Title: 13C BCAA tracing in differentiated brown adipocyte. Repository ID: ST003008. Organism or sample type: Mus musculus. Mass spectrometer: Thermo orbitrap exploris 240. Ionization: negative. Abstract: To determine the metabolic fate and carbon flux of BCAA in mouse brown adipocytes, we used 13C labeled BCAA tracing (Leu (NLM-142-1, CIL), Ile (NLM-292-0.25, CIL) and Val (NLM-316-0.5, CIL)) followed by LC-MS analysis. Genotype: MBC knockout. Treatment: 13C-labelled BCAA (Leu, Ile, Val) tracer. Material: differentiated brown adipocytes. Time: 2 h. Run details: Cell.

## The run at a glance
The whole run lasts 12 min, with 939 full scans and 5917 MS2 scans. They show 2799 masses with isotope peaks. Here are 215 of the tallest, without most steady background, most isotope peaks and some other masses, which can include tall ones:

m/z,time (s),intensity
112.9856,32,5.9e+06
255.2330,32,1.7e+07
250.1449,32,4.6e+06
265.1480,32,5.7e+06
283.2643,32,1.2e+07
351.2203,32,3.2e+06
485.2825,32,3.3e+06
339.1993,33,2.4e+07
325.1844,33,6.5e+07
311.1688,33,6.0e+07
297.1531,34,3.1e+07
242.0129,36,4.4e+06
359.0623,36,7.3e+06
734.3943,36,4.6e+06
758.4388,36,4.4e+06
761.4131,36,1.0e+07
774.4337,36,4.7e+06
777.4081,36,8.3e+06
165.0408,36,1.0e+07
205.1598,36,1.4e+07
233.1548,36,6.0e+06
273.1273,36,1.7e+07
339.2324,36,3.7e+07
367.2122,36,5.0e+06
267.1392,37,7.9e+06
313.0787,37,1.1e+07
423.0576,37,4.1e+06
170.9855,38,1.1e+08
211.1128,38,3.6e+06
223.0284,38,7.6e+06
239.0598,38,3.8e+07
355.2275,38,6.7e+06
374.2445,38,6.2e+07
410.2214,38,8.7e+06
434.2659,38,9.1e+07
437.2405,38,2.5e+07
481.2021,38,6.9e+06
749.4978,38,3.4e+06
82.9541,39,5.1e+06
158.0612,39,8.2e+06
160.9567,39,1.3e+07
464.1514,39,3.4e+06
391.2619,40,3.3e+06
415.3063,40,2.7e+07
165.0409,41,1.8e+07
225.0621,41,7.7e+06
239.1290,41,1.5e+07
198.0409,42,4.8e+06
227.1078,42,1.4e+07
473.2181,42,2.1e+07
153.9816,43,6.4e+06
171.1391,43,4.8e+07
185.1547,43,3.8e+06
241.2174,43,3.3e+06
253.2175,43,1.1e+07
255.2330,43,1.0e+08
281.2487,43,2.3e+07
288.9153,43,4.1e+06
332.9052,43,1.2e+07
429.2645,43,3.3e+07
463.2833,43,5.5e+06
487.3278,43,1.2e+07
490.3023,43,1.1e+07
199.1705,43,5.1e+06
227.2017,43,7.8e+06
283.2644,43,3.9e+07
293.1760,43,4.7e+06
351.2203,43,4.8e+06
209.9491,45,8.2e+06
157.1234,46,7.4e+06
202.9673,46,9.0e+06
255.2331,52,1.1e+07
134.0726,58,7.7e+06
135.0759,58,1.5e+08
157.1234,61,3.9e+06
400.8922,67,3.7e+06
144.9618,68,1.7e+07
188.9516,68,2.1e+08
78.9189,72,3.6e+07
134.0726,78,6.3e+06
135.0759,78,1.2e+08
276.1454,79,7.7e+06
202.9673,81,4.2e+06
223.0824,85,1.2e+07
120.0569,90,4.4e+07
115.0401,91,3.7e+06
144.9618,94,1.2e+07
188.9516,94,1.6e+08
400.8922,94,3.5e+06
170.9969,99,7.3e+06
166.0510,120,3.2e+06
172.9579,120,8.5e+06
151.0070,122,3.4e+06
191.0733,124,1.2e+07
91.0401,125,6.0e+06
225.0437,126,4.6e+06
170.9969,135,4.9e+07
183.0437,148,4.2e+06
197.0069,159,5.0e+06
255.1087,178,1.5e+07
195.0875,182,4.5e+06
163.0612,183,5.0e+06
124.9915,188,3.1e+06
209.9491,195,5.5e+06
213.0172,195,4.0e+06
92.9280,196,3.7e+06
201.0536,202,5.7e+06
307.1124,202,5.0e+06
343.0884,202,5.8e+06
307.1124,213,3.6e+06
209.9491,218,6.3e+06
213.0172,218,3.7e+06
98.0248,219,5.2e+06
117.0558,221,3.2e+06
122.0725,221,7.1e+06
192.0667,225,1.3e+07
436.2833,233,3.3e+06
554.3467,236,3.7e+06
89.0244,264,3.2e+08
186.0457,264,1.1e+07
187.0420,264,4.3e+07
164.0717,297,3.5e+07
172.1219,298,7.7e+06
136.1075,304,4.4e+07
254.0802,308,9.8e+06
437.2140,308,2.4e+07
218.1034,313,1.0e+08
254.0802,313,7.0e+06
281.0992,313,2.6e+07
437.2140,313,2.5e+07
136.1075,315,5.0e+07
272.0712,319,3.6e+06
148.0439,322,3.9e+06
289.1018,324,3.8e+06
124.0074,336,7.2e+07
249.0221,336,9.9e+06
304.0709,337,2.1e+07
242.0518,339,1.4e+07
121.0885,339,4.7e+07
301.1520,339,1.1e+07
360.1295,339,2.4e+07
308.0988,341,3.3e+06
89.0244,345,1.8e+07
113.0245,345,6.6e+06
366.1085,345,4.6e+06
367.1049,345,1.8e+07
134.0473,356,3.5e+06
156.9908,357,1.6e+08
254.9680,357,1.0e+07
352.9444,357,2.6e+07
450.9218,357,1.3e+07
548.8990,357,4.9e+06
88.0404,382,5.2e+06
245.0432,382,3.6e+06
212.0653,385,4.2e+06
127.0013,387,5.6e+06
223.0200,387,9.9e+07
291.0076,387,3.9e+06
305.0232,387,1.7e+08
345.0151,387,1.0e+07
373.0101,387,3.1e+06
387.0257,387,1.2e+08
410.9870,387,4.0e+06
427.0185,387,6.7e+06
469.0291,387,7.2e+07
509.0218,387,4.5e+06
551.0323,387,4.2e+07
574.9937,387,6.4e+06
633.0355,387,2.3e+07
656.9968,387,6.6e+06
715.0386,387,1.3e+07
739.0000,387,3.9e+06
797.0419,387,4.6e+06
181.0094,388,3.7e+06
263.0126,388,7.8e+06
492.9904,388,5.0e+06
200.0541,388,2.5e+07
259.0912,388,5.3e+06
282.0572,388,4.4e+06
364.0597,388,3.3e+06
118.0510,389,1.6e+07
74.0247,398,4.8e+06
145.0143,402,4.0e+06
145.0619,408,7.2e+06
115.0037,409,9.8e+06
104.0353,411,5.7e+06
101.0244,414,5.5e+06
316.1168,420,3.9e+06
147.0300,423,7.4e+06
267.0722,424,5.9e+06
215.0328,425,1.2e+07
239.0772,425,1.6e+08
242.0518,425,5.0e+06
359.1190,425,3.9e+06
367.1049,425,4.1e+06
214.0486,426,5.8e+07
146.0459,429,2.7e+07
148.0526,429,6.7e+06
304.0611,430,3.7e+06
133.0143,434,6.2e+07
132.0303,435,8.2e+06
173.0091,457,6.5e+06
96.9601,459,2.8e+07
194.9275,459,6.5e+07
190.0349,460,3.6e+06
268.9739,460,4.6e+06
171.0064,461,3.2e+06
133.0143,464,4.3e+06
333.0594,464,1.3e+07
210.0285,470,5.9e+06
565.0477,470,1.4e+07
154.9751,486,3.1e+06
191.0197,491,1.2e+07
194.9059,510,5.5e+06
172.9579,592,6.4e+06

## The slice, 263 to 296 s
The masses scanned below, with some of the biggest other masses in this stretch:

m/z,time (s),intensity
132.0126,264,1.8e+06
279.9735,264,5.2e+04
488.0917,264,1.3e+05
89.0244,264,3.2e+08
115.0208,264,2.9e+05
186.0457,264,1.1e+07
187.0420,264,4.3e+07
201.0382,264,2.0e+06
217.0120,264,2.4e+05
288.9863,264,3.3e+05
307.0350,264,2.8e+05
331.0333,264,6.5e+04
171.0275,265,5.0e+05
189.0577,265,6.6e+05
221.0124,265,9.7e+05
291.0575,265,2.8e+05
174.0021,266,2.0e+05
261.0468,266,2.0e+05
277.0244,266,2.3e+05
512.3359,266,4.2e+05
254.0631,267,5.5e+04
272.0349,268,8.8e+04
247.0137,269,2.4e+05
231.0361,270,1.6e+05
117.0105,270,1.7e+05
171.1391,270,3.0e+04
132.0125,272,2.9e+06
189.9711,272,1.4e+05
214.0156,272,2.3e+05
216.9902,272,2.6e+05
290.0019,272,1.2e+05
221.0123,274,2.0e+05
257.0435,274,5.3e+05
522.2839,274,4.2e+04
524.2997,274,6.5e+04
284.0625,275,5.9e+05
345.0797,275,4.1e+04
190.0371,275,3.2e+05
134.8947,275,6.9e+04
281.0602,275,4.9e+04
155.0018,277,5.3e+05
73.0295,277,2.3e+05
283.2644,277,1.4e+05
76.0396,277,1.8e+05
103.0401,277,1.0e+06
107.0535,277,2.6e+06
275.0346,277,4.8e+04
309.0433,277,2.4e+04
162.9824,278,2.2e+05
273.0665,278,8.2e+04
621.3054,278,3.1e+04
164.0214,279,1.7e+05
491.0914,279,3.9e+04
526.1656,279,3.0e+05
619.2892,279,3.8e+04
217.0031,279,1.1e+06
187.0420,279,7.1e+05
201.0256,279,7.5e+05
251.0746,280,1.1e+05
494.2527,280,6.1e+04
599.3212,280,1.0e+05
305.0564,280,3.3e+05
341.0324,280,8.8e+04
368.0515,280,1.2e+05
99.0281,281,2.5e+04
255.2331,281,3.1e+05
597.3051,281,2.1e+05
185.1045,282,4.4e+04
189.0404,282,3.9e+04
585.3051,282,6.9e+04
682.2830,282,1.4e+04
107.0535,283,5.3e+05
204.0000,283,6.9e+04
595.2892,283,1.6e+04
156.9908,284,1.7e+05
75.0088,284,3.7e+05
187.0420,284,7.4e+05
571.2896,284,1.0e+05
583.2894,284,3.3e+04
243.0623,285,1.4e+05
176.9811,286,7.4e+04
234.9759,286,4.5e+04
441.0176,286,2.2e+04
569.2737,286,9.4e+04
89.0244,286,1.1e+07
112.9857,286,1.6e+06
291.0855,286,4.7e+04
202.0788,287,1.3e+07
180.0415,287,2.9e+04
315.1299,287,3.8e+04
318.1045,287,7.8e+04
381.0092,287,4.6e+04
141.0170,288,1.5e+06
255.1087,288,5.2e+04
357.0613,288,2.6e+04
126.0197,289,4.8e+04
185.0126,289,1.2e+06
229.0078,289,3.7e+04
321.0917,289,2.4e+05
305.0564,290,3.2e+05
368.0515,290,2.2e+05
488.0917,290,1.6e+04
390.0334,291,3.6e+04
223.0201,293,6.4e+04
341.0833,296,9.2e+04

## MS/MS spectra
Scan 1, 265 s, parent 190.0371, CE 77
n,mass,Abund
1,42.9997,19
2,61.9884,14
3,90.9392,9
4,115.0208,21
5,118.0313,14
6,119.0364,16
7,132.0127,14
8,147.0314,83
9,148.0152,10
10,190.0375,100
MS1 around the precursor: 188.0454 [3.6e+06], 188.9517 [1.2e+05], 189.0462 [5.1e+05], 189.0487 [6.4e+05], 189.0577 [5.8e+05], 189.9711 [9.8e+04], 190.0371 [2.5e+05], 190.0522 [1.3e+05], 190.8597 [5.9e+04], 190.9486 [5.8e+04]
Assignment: Ion formula C7H4N5O2-; adduct and structure open. Confidence 1.00. Class: Pteridines and derivatives.
Annotated peaks: 119.0364 = C5H3N4- loss of C2HNO2 | 190.0375 = C7H4N5O2- (precursor)

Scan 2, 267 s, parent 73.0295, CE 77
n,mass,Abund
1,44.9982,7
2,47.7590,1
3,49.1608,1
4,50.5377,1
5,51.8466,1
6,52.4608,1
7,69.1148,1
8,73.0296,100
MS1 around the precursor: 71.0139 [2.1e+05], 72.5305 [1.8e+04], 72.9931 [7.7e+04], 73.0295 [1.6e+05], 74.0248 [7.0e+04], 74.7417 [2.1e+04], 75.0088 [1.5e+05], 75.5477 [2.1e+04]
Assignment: Ion formula C3H5O2-; adduct and structure open. This scan alone may not settle the call.

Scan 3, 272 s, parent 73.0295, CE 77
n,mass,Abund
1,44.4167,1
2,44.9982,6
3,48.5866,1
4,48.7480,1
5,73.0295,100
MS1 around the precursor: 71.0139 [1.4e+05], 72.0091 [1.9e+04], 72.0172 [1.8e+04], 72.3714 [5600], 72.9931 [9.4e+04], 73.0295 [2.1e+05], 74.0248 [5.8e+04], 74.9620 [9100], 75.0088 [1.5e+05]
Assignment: Ion formula C3H5O2-; adduct and structure open. This scan alone may not settle the call. Confidence 0.98.
Possible structures for C3H6O2 [M-H]- (probability): propionate, CCC(=O)O: 10% | Hydroxyacetone, CC(=O)CO: 3% | not listed: 87%
Annotated peaks: 44.9982 = CHO2- loss of C2H4 | 73.0295 = C3H5O2- (precursor)

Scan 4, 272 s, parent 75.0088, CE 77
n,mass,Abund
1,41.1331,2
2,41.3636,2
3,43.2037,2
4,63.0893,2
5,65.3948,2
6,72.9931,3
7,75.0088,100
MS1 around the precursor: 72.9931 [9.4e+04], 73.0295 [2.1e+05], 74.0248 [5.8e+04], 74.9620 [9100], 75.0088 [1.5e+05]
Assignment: Ion formula C2H3O3-; adduct and structure open. This scan alone may not settle the call.

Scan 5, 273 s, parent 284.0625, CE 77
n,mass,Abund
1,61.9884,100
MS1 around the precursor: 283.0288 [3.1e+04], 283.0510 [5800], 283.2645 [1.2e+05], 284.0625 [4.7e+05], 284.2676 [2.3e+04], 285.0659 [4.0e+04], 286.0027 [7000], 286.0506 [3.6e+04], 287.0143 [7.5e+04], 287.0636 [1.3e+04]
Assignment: Tentative composition C8H14NO10-. Confidence 0.60.

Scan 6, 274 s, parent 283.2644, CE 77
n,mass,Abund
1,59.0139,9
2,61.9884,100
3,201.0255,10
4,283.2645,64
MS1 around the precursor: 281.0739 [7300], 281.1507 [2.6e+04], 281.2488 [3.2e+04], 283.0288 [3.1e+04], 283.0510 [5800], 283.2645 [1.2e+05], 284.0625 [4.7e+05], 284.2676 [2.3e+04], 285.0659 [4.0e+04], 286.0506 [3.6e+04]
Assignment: Tentative composition C18H35O2-. Some main peaks are unassigned, so the spectrum may be mixed.

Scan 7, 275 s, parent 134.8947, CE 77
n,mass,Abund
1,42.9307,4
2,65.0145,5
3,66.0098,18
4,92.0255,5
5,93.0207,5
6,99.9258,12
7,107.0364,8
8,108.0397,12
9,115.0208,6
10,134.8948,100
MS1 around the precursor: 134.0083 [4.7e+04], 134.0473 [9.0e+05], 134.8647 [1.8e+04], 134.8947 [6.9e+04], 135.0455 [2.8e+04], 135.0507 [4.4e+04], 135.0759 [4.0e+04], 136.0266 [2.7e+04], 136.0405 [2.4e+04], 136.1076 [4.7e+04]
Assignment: Formula: undetermined. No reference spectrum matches. The spectrum may be mixed.

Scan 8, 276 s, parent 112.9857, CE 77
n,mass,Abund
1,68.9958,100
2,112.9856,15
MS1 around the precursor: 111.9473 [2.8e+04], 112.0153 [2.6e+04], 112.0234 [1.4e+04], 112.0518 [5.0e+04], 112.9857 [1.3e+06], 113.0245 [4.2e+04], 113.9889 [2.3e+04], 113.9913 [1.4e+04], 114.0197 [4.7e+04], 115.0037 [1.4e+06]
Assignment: Likely Trifluoroacetic acid, O=C(O)C(F)(F)F (C2HF3O2, [M-H]-). Confidence 0.82.
Possible structures for C2HF3O2 [M-H]- (probability): Trifluoroacetic acid, O=C(O)C(F)(F)F: 82% | not listed: 18%
Annotated peaks: 68.9958 = CF3- loss of CO2 | 112.9856 = C2F3O2- (precursor)

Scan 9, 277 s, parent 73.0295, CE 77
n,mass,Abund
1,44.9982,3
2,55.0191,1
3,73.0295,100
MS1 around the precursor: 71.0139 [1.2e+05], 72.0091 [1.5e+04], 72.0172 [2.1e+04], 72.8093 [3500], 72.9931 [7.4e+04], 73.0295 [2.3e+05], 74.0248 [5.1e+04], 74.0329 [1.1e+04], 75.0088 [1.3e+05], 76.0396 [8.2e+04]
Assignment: Ion formula C3H5O2-; adduct and structure open. Confidence 1.00.
Possible structures for C3H6O2 [M-H]- (probability): propionate, CCC(=O)O: 8% | Hydroxyacetone, CC(=O)CO: 8% | not listed: 84%
Annotated peaks: 44.9982 = CHO2- loss of C2H4 | 55.0191 = C3H3O- loss of H2O | 73.0295 = C3H5O2- (precursor)

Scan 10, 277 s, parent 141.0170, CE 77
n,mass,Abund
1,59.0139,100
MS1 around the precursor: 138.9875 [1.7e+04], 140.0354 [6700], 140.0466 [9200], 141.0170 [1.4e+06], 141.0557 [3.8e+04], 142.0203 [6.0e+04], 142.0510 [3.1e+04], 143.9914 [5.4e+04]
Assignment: C4H6NaO4-; most likely C4H8O4 as [M+Na-2H]-. No structure assigned. This ion alone may not settle the call. Confidence 0.90.
Annotated peaks: 59.0139 = C2H3O2- loss of C2H3NaO2

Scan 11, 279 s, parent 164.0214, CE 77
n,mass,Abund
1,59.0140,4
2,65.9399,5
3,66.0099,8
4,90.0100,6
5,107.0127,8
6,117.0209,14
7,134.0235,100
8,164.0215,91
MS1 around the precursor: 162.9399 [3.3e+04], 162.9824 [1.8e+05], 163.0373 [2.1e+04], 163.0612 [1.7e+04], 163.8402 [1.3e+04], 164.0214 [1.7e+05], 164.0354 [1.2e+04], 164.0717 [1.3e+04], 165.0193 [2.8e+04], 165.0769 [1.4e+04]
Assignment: Ion formula C5H2N5O2-; adduct and structure open.

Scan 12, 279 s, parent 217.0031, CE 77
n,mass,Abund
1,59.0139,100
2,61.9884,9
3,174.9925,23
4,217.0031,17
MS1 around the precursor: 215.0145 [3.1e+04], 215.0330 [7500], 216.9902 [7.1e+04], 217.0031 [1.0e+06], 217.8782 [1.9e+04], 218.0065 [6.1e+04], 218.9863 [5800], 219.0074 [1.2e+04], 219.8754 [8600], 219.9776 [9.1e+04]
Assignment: Losses from the precursor: C2H2O to 174.9925. Low-mass fragments fit 59.0139 C2H3O2-. Formula candidates: C4H11O6P2- 0.11. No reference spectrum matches.

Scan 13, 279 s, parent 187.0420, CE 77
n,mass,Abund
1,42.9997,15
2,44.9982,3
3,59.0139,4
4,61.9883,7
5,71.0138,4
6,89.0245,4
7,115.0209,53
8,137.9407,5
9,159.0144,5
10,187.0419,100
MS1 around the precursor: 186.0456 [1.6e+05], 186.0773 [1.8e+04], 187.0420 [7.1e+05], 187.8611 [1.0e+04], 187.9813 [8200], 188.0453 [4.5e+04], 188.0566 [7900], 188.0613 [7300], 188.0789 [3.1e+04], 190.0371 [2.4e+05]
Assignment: Low-mass fragments fit 89.0245 C3H5O3-, 71.0138 C3H3O2-, 59.0139 C2H3O2-. Formula: undetermined. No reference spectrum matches.

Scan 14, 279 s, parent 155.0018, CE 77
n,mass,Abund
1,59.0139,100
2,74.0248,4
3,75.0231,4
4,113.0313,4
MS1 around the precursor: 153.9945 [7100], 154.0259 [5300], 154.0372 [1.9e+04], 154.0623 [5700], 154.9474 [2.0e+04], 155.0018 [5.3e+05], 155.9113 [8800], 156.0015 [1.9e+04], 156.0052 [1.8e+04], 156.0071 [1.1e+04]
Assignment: Tentative composition C3H7O5S-. Confidence 0.51.
Annotated peaks: 59.0139 = C2H3O2- loss of CH4O3S

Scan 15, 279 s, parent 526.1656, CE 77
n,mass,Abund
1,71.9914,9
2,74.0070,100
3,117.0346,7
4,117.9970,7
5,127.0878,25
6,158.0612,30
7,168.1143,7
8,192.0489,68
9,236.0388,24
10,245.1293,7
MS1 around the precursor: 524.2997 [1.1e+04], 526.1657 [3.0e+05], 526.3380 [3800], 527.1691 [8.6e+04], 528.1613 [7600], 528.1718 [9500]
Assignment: C26H28N3O7S-; most likely C26H29N3O7S as [M-H]-. No structure assigned. Confidence 0.76.
Annotated peaks: 71.9914 = C2H2NS- | 74.0070 = C2H4NS- | 117.0346 = C8H5O- | 117.9970 = C3H4NO2S- | 127.0878 = C6H11N2O- | 158.0612 = C10H8NO- | 168.1143 = C8H14N3O- | 192.0489 = C10H10NOS- | 236.0388 = C11H10NO3S- | 245.1293 = C14H17N2O2-

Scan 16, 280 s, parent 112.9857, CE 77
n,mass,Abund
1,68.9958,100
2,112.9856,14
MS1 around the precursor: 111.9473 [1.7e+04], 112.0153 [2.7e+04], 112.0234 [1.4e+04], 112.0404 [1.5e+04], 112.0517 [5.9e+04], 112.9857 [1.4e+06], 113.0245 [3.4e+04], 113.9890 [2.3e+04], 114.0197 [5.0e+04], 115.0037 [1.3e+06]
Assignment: Likely Trifluoroacetic acid, O=C(O)C(F)(F)F (C2HF3O2, [M-H]-). Confidence 0.82. Class: Carboxylic acids and derivatives.
Possible structures for C2HF3O2 [M-H]- (probability): Trifluoroacetic acid, O=C(O)C(F)(F)F: 82% | not listed: 18%
Annotated peaks: 68.9958 = CF3- loss of CO2 | 112.9856 = C2F3O2- (precursor)

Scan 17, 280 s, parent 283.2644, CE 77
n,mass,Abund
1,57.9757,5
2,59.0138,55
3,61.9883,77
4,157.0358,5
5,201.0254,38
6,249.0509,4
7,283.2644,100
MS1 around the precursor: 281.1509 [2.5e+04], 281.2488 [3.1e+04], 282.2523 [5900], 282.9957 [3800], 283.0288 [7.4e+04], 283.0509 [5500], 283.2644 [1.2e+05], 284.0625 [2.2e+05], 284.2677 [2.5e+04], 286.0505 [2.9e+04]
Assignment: Tentative composition C18H35O2-.

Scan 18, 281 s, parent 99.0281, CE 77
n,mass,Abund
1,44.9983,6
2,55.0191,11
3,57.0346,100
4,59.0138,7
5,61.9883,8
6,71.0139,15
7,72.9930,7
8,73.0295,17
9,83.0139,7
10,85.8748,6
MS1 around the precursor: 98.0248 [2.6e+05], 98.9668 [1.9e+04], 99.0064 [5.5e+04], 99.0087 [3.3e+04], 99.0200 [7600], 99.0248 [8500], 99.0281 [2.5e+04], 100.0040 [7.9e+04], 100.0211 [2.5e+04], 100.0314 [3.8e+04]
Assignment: Tentative composition C4H4NO2-. What was isolated is the M+1 isotope of that ion. The spectrum may be mixed.

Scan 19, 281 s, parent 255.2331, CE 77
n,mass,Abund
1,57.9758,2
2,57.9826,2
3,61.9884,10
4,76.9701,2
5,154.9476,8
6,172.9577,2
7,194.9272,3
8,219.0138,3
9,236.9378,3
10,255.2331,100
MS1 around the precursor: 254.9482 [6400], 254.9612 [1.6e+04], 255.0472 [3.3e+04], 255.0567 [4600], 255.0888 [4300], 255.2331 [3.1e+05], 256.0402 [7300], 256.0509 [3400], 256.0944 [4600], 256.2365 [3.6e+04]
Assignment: Ion formula C16H31O2-; adduct and structure open.

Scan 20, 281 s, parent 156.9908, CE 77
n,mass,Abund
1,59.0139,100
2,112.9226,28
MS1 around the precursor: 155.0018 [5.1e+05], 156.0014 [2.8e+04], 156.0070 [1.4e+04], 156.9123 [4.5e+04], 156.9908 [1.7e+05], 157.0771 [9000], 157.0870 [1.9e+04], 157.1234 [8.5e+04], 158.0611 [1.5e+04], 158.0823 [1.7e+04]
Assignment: Losses from the precursor: H3PO4 to 59.0139. Low-mass fragments fit 59.0139 C2H3O2-. Formula: undetermined. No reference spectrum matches. The spectrum may be mixed.

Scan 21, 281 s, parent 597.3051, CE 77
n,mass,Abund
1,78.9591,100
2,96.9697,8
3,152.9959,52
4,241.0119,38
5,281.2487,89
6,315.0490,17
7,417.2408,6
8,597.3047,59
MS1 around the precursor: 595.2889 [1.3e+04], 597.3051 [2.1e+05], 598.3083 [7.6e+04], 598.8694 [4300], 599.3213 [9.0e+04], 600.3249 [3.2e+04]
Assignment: [M-H]- of LPI 18:1, C27H51O12P (rule-based lipid annotation).
Annotated peaks: 78.9591 = O3P- | 96.9697 = H2O4P- | 152.9959 = C3H6O5P- | 241.0119 = C6H10O8P- | 281.2487 = C18H33O2- | 315.0490 = C9H16O10P- | 417.2408 = C21H38O6P- | 597.3047 = C27H50O12P- (precursor)

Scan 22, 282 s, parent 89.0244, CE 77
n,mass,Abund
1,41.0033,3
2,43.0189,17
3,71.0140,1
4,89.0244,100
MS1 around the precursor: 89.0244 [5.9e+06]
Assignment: Ion formula C3H5O3-; adduct and structure open. Confidence 1.00.
Annotated peaks: 41.0033 = C2HO- loss of CH4O2 | 43.0189 = C2H3O- loss of CH2O2 | 71.0140 = C3H3O2- loss of H2O | 89.0244 = C3H5O3- (precursor)

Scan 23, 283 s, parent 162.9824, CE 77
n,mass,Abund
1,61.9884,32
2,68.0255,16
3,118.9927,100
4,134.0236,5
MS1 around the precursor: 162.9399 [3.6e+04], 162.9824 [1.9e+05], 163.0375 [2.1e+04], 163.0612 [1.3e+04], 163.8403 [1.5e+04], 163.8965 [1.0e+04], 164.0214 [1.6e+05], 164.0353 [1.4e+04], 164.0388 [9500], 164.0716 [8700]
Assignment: Tentative composition C3F5O2-. Confidence 0.87.
Annotated peaks: 118.9927 = C2F5- loss of CO2

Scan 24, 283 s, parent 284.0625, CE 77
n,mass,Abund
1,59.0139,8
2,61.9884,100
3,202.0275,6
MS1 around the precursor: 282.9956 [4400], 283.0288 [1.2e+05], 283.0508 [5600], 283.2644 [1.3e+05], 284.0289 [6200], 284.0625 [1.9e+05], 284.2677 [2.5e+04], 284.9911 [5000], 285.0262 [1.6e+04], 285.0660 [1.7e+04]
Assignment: Tentative composition C8H14NO10-. Confidence 0.60.
Annotated peaks: 59.0139 = C2H3O2-

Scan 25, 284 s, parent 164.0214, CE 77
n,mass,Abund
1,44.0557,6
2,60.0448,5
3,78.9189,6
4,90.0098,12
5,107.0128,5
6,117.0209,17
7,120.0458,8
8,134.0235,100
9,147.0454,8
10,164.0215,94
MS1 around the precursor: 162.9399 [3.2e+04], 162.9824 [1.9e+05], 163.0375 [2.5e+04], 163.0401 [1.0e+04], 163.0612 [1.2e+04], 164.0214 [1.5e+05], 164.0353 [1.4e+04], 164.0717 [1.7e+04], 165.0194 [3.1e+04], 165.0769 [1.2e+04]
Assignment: Ion formula C5H2N5O2-; adduct and structure open.

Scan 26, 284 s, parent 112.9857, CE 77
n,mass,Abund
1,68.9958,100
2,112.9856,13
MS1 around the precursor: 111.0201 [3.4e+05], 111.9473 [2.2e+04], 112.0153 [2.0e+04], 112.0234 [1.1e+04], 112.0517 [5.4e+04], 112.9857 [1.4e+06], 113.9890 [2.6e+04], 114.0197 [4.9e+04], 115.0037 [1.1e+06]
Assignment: Likely Trifluoroacetic acid, O=C(O)C(F)(F)F (C2HF3O2, [M-H]-). Confidence 0.82. Class: Carboxylic acids and derivatives.
Possible structures for C2HF3O2 [M-H]- (probability): Trifluoroacetic acid, O=C(O)C(F)(F)F: 82% | not listed: 18%
Annotated peaks: 68.9958 = CF3- loss of CO2 | 112.9856 = C2F3O2- (precursor)

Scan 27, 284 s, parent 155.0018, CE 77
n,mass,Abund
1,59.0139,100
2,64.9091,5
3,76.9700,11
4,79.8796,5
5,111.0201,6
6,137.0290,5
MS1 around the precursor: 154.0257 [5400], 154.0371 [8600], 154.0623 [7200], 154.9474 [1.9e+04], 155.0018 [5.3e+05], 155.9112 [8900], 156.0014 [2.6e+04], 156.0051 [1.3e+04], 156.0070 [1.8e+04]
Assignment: Tentative composition C3H7O5S-. This scan alone may not settle the call. Confidence 0.82.
Annotated peaks: 59.0139 = C2H3O2- loss of CH4O3S | 76.9700 = CHO2S- loss of C2H6O3

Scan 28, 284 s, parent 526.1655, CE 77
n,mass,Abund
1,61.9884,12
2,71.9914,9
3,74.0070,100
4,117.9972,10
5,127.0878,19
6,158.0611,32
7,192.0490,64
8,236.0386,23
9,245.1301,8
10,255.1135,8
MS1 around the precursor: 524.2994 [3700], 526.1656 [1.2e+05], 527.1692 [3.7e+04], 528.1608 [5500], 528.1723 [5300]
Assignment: Tentative composition C26H28N3O7S-. Confidence 0.76.
Annotated peaks: 71.9914 = C2H2NS- | 74.0070 = C2H4NS- | 117.9972 = C3H4NO2S- | 127.0878 = C6H11N2O- | 158.0611 = C10H8NO- | 192.0490 = C10H10NOS- | 236.0386 = C11H10NO3S- | 245.1301 = C14H17N2O2- | 255.1135 = C15H15N2O2-

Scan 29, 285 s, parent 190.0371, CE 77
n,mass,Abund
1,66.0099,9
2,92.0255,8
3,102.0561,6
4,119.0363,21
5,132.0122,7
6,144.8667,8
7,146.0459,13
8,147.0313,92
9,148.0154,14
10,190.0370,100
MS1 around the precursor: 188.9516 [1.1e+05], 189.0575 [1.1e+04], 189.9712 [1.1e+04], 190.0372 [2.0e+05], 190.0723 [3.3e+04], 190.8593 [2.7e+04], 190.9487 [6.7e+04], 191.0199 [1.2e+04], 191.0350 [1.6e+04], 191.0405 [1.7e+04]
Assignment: Ion formula C7H4N5O2-; adduct and structure open. Confidence 0.99.
Annotated peaks: 92.0255 = C4H2N3- loss of C3H2N2O2 | 119.0363 = C5H3N4- loss of C2HNO2 | 190.0370 = C7H4N5O2- (precursor)

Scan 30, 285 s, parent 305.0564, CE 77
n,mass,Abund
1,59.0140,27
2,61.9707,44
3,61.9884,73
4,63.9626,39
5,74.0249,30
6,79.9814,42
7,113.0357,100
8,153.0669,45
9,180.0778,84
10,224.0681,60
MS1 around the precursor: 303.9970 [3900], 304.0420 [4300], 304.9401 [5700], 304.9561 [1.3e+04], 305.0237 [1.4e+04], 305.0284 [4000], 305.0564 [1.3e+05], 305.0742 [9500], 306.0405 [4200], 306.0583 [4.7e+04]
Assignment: Low-mass fragments fit 153.0669 C7H9N2O2-, 113.0357 C4H5N2O2-, 74.0249 C2H4NO2-, 59.0140 C2H3O2-. Formula: undetermined. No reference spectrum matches.

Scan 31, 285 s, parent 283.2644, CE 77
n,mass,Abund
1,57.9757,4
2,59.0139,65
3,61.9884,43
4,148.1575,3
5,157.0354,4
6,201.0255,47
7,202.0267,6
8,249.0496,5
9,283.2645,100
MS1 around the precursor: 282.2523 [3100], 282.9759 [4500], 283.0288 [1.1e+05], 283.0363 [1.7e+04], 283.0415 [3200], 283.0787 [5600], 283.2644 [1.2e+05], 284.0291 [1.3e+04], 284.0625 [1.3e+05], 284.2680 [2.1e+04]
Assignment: Tentative composition C18H35O2-. The spectrum may be mixed.

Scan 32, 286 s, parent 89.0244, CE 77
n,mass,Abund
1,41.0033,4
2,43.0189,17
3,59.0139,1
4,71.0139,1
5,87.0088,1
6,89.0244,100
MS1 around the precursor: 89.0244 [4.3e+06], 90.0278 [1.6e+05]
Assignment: Ion formula C3H5O3-; adduct and structure open. Confidence 1.00.
Annotated peaks: 41.0033 = C2HO- loss of CH4O2 | 43.0189 = C2H3O- loss of CH2O2 | 59.0139 = C2H3O2- loss of CH2O | 71.0139 = C3H3O2- loss of H2O | 89.0244 = C3H5O3- (precursor)

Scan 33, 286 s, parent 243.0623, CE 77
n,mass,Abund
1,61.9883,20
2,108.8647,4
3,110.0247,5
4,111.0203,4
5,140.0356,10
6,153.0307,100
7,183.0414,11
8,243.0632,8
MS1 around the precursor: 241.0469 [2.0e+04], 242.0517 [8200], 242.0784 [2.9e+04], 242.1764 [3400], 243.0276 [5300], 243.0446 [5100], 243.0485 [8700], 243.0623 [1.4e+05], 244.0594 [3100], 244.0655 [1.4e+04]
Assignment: Pseudouridine, C9H12N2O6, [M-H]-, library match (level 2). SMILES OCC1OC(c2cnc(O)nc2O)C(O)C1O.
Annotated peaks: 110.0247 = C5H4NO2- | 111.0203 = C4H3N2O2- from *c1cnc(O)nc1O | 140.0356 = C6H6NO3- | 153.0307 = C6H5N2O3- loss of C3H6O3 | 183.0414 = C7H7N2O4- loss of C2H4O2 | 243.0632 = C9H11N2O6- (precursor)

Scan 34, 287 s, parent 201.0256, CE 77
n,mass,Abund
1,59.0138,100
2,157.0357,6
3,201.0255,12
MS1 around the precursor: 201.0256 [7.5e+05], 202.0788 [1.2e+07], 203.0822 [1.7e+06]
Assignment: Formula candidates: C5H13O4S2- 0.14. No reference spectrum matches.

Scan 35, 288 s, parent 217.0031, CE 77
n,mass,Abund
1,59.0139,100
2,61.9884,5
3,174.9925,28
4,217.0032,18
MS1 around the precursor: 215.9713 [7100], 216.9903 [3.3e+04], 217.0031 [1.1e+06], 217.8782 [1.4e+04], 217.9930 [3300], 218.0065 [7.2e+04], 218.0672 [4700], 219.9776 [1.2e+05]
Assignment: Losses from the precursor: C2H2O to 174.9925. Low-mass fragments fit 59.0139 C2H3O2-. Formula: undetermined. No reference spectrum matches.

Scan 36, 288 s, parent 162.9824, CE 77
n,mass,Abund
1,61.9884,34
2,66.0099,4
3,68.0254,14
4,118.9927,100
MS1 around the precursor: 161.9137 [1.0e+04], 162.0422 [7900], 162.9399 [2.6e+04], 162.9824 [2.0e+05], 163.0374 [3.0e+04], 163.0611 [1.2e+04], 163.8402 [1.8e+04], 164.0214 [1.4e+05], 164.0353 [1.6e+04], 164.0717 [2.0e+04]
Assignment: Tentative composition C3F5O2-. Confidence 0.87.
Annotated peaks: 118.9927 = C2F5- loss of CO2

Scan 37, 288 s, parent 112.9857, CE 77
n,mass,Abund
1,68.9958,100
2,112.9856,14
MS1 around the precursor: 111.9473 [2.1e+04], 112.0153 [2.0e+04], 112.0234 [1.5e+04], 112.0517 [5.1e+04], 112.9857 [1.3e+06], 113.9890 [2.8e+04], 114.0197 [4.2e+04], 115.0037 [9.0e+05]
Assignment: Likely Trifluoroacetic acid, O=C(O)C(F)(F)F (C2HF3O2, [M-H]-). Confidence 0.82.
Possible structures for C2HF3O2 [M-H]- (probability): Trifluoroacetic acid, O=C(O)C(F)(F)F: 82% | not listed: 18%
Annotated peaks: 68.9958 = CF3- loss of CO2 | 112.9856 = C2F3O2- (precursor)

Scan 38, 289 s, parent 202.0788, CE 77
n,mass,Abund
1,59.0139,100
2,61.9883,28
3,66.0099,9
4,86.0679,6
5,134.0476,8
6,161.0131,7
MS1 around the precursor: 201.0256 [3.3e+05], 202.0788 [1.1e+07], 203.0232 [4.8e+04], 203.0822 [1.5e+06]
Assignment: Formula: undetermined. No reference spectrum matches.

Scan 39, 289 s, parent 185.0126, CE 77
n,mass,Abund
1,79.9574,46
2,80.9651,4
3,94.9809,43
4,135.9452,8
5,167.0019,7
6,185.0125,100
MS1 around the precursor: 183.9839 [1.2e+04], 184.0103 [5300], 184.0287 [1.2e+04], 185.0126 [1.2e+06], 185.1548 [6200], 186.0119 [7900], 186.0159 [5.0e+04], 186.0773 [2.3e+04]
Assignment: C4H9O6S-; most likely C4H10O6S as [M-H]-. No structure assigned. Confidence 0.99.
Possible structures for C4H10O6S [M-H]- (probability): O=S(=O)(O)CC(O)C(O)CO (in silico): 16% | 2,3-dihydroxypropoxymethanesulfonic acid, O=S(=O)(O)COCC(O)CO: 6% | O=S(=O)(O)C(CO)C(O)CO (in silico): 4% | not listed: 74%
Annotated peaks: 80.9651 = HO3S- | 94.9809 = CH3O3S- loss of C3H6O3 | 167.0019 = C4H7O5S- loss of H2O | 185.0125 = C4H9O6S- (precursor)

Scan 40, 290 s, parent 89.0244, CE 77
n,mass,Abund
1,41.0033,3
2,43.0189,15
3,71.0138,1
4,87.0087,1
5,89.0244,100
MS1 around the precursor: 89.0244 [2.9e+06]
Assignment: Ion formula C3H5O3-; adduct and structure open. Confidence 1.00.
Annotated peaks: 41.0033 = C2HO- loss of CH4O2 | 43.0189 = C2H3O- loss of CH2O2 | 71.0138 = C3H3O2- loss of H2O | 89.0244 = C3H5O3- (precursor)

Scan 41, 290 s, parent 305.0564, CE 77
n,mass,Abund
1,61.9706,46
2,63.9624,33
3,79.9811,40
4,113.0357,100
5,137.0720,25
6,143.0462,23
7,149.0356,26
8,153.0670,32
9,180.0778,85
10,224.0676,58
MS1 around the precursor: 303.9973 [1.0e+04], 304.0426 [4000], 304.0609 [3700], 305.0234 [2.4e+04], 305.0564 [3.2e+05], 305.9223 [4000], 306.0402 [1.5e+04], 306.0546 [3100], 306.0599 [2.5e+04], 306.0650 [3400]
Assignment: Tentative composition C9H13N4O6S-. Confidence 0.81.
Annotated peaks: 113.0357 = C4H5N2O2- | 137.0720 = C7H9N2O- | 143.0462 = C5H7N2O3- | 149.0356 = C7H5N2O2- | 153.0670 = C7H9N2O2- | 180.0778 = C8H10N3O2- | 224.0676 = C9H10N3O4- loss of H3NO2S

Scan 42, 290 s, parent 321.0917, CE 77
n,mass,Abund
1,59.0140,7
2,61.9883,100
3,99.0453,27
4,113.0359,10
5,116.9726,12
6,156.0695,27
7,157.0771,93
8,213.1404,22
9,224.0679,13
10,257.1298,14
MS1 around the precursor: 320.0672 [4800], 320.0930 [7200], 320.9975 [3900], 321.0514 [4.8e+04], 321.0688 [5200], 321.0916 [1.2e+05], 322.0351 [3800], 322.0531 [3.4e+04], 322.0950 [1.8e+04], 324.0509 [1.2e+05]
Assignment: Tentative composition C15H17N2O4S-. Confidence 0.51.
Annotated peaks: 59.0140 = C2H3O2- | 99.0453 = C5H7O2- | 113.0359 = C4H5N2O2- | 156.0695 = C10H8N2-• | 157.0771 = C10H9N2- | 213.1404 = C14H17N2- | 257.1298 = C15H17N2O2- loss of O2S

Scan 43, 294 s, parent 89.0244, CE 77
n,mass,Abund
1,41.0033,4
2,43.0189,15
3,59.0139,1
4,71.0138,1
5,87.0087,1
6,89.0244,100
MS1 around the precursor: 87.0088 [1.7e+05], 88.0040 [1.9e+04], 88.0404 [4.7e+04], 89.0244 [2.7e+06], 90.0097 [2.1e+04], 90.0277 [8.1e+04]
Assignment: Ion formula C3H5O3-; adduct and structure open. Confidence 1.00.
Annotated peaks: 41.0033 = C2HO- loss of CH4O2 | 43.0189 = C2H3O- loss of CH2O2 | 59.0139 = C2H3O2- loss of CH2O | 71.0138 = C3H3O2- loss of H2O | 89.0244 = C3H5O3- (precursor)

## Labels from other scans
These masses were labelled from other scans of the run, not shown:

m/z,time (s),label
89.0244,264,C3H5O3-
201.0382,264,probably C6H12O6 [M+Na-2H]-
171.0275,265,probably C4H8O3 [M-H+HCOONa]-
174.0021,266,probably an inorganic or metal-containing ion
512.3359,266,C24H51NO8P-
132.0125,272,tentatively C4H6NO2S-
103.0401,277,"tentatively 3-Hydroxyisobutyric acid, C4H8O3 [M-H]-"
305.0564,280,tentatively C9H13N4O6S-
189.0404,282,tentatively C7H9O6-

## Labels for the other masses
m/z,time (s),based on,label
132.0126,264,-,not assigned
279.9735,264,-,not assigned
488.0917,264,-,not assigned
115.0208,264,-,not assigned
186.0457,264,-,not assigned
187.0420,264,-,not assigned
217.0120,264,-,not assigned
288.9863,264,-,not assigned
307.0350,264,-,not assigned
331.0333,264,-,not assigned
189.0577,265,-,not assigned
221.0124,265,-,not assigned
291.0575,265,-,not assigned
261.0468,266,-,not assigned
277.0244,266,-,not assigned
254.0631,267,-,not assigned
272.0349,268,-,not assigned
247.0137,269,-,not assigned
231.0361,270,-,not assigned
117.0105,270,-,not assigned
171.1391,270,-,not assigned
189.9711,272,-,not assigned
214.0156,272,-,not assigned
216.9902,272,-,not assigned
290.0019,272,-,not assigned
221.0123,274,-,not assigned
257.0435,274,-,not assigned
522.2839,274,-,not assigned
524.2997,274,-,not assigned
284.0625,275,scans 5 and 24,tentatively C8H14NO10-
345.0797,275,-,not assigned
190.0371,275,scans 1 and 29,C7H4N5O2-
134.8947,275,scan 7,not assigned
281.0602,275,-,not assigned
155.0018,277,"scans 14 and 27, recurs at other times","tentatively C3H7O5S- (perhaps background, or a peak's tail)"
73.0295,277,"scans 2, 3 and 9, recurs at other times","probably C3H5O2- (perhaps background, or a peak's tail)"
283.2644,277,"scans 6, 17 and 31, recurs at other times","tentatively C18H35O2- (the spectrum may be mixed) (perhaps background, or a peak's tail)"
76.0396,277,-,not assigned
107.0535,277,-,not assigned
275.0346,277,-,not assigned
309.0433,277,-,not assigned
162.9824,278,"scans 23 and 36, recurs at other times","tentatively C3F5O2- (perhaps background, or a peak's tail)"
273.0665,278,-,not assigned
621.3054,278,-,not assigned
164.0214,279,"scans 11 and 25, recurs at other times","probably C5H2N5O2- (perhaps background, or a peak's tail)"
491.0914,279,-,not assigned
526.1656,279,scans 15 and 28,probably C26H29N3O7S [M-H]-
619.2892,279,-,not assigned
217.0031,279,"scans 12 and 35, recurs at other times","not assigned (perhaps background, or a peak's tail)"
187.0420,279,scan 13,not assigned
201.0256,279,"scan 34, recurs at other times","not assigned (perhaps background, or a peak's tail)"
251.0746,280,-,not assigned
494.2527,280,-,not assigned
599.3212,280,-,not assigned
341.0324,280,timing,probably [M+Cl]- of the molecule that gives 305.0564 (tentatively C9H14N4O6S)
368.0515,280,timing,probably [M+NO3]- of the molecule that gives 305.0564 (tentatively C9H14N4O6S)
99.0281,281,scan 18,perhaps an isotope peak of C4H4NO2-
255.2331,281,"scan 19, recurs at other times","probably C16H31O2- (perhaps background, or a peak's tail)"
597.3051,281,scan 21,"LPI 18:1, C27H51O12P [M-H]-"
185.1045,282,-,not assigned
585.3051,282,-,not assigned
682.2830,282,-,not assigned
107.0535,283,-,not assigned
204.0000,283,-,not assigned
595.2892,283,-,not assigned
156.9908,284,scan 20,not assigned
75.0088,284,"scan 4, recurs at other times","probably C2H3O3- (perhaps background, or a peak's tail)"
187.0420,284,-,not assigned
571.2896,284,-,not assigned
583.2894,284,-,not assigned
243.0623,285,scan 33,"putatively Pseudouridine, C9H12N2O6 [M-H]-"
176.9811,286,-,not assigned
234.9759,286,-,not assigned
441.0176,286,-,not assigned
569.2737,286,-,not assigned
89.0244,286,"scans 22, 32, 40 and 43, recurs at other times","C3H5O3- (perhaps background, or a peak's tail)"
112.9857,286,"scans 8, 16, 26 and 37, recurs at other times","likely Trifluoroacetic acid, C2HF3O2 [M-H]-, usually a lab contaminant (perhaps background, or a peak's tail)"
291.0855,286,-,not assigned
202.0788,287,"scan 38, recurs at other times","not assigned (perhaps background, or a peak's tail)"
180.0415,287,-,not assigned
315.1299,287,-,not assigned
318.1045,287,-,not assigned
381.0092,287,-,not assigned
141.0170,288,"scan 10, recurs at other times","probably C4H8O4 [M+Na-2H]- (perhaps background, or a peak's tail)"
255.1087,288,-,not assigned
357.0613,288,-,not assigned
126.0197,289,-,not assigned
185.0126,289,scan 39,probably C4H10O6S [M-H]-
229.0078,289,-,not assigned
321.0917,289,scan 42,tentatively C15H17N2O4S-
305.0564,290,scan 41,tentatively C9H13N4O6S-
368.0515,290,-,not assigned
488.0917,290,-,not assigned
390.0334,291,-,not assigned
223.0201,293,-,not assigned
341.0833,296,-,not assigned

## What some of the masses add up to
- At 280 s, 3 masses probably come from one molecule, C9H14N4O6S: 305.0564 [M-H]-, 341.0324 [M+Cl]- and 368.0515 [M+NO3]-.